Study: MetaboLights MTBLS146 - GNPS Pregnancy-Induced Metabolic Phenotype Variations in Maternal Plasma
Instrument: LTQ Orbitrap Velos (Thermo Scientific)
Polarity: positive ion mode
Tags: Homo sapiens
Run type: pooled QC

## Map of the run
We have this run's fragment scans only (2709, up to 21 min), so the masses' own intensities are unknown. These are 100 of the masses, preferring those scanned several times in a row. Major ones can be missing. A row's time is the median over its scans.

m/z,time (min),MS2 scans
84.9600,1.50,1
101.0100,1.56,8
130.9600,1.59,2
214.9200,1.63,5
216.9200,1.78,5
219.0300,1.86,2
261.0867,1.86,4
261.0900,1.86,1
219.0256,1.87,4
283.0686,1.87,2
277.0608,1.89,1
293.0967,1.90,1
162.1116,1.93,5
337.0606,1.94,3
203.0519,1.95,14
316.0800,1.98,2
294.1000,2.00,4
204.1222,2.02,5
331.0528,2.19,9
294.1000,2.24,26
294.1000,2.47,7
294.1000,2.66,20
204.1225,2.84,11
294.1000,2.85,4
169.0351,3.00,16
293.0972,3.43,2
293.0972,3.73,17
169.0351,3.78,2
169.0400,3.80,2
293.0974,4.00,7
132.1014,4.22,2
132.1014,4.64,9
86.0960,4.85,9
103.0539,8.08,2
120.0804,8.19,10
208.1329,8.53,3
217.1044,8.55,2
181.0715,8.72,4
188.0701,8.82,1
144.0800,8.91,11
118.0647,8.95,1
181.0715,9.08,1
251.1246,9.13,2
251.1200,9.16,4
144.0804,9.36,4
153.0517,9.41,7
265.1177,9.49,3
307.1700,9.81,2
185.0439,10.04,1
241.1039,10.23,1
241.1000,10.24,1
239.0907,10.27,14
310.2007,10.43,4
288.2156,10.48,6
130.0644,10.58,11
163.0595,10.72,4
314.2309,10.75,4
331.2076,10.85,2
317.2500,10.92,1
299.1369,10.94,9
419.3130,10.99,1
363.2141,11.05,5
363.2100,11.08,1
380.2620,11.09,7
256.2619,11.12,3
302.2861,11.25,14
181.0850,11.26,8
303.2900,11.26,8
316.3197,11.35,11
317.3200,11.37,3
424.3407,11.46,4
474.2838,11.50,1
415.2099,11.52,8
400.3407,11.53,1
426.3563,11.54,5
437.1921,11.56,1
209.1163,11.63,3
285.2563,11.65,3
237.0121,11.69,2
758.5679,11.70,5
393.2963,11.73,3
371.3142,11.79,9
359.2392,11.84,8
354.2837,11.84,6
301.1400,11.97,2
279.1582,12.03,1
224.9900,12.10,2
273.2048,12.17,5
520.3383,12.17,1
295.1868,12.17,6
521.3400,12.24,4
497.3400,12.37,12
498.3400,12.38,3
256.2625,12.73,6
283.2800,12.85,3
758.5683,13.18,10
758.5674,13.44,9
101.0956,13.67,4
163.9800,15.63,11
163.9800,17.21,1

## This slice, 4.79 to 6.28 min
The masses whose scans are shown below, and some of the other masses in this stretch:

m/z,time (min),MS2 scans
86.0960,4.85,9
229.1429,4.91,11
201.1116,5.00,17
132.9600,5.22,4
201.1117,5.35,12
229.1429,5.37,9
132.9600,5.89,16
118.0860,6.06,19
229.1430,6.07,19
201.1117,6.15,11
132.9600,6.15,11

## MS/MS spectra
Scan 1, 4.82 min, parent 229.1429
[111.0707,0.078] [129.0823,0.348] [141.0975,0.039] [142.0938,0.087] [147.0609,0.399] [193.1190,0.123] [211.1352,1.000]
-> Ion C12H21O4+, likely [M+H]+ of C12H20O4; structure open.

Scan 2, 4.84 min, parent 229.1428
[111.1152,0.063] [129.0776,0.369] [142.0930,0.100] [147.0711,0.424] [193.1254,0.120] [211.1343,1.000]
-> Best ion formula, uncertain: C12H21O4+. A better scan would help confirm this. (p = 0.85).
Assigned peaks:
  m/z 211.1343 C12H19O3+

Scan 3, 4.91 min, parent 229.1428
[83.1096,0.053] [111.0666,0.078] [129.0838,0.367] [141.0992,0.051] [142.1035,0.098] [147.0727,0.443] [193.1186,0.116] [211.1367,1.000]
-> Best ion formula, uncertain: C12H21O4+. A better scan would help confirm this. Much of the strong signal is not assigned to this ion.

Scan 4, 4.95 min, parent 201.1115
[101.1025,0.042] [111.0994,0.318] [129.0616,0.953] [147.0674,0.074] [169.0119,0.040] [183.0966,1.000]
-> Best ion formula, uncertain: C10H17O4+. A better scan would help confirm this. Much of the strong signal is not assigned to this ion.

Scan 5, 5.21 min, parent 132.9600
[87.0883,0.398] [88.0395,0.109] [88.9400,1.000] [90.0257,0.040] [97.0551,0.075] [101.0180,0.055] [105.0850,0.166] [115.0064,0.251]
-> Reads as inorganic or metal-containing ion. A better scan would help confirm this. (p = 0.78)

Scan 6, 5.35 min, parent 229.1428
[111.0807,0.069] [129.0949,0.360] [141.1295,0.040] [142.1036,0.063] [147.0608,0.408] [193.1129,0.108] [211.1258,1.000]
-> Best ion formula, uncertain: C12H21O4+. A better scan would help confirm this. Much of the strong signal is not assigned to this ion.

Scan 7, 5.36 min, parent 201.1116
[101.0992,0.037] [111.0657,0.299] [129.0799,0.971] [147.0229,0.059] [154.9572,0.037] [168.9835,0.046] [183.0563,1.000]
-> Best ion formula, uncertain: C10H17O4+. A better scan would help confirm this. Much of the strong signal is not assigned to this ion.

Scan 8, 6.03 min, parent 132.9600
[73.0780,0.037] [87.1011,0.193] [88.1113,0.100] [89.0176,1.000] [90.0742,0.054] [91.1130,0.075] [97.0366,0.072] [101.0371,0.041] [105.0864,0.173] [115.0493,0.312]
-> Reads as inorganic or metal-containing ion. A better scan would help confirm this. (p = 0.78)

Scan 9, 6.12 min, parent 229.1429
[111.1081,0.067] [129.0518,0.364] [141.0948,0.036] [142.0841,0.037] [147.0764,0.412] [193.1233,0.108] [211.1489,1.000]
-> Best ion formula, uncertain: C12H21O4+. A better scan would help confirm this. Much of the strong signal is not assigned to this ion.

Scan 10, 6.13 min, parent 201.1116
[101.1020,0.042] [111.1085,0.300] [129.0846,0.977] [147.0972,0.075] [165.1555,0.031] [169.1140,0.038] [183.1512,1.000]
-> Best ion formula, uncertain: C10H17O4+. A better scan would help confirm this. Much of the strong signal is not assigned to this ion.

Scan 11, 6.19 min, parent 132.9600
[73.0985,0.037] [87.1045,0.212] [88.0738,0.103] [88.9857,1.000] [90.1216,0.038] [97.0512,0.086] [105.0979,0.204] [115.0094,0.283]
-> Reads as inorganic or metal-containing ion. A better scan would help confirm this. (p = 0.78)

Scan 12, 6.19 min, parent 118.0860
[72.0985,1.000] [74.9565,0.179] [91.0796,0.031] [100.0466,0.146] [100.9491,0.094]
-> Best ion formula, uncertain: C5H12NO2+. Much of the strong signal is not assigned to this ion.

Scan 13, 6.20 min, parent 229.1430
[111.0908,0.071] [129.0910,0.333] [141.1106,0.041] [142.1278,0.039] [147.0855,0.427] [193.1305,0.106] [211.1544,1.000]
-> Best ion formula, uncertain: C12H21O4+. A better scan would help confirm this. Much of the strong signal is not assigned to this ion.

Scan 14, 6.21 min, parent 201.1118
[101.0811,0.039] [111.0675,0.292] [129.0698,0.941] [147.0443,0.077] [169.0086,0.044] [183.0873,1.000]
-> Best ion formula, uncertain: C10H17O4+. A better scan would help confirm this. Much of the strong signal is not assigned to this ion.

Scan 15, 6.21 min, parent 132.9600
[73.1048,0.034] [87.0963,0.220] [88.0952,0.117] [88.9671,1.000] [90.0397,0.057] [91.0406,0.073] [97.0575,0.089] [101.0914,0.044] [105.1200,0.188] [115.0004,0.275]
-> Reads as inorganic or metal-containing ion. A better scan would help confirm this. (p = 0.78)

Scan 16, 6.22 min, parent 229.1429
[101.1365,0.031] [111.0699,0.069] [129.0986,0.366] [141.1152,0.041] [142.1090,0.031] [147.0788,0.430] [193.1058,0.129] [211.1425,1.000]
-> Best ion formula, uncertain: C12H21O4+. Much of the strong signal is not assigned to this ion.

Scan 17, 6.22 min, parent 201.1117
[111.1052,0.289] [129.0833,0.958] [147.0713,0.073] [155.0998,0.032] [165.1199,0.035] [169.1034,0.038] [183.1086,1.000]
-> Best ion formula, uncertain: C10H17O4+. A better scan would help confirm this. Much of the strong signal is not assigned to this ion.

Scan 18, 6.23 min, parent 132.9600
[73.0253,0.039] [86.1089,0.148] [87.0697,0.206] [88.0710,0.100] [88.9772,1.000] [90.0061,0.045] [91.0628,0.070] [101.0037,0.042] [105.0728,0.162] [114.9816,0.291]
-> Reads as inorganic or metal-containing ion. A better scan would help confirm this. (p = 0.78)

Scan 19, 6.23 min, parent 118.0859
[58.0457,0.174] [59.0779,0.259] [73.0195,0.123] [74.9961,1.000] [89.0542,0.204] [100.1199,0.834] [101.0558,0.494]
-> Best ion formula, uncertain: C5H12NO2+. A better scan would help confirm this. Much of the strong signal is not assigned to this ion.

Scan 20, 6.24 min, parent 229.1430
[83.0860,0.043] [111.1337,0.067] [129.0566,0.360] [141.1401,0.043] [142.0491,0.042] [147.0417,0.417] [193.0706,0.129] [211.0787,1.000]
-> Best ion formula, uncertain: C12H21O4+. A better scan would help confirm this. Much of the strong signal is not assigned to this ion.

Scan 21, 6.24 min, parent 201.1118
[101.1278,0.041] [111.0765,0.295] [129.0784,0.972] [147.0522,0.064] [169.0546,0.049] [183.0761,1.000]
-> Best ion formula, uncertain: C10H17O4+. A better scan would help confirm this. Much of the strong signal is not assigned to this ion.

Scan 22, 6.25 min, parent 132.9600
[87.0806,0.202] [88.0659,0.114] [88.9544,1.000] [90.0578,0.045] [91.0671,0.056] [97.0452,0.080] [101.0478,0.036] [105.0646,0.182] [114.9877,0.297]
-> Reads as inorganic or metal-containing ion. A better scan would help confirm this. (p = 0.78)

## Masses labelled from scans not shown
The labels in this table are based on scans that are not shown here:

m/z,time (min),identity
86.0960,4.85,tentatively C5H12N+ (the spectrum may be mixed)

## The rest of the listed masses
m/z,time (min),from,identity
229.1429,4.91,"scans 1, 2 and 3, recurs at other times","probably C12H20O4 [M+H]+ (perhaps background, or a peak's tail)"
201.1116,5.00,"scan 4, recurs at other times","tentatively C10H17O4+ (the spectrum may be mixed) (perhaps background, or a peak's tail)"
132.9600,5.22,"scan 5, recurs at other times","probably an inorganic or metal-containing ion (perhaps background, or a peak's tail)"
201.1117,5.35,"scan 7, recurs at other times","tentatively C10H17O4+ (the spectrum may be mixed) (perhaps background, or a peak's tail)"
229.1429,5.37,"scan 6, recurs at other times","tentatively C12H21O4+ (the spectrum may be mixed) (perhaps background, or a peak's tail)"
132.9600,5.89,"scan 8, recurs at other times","probably an inorganic or metal-containing ion (perhaps background, or a peak's tail)"
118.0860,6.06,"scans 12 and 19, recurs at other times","tentatively C5H12NO2+ (the spectrum may be mixed) (perhaps background, or a peak's tail)"
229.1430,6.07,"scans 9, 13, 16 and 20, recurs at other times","tentatively C12H21O4+ (the spectrum may be mixed) (perhaps background, or a peak's tail)"
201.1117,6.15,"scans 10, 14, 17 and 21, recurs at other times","tentatively C10H17O4+ (the spectrum may be mixed) (perhaps background, or a peak's tail)"
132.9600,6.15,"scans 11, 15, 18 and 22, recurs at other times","probably an inorganic or metal-containing ion (perhaps background, or a peak's tail)"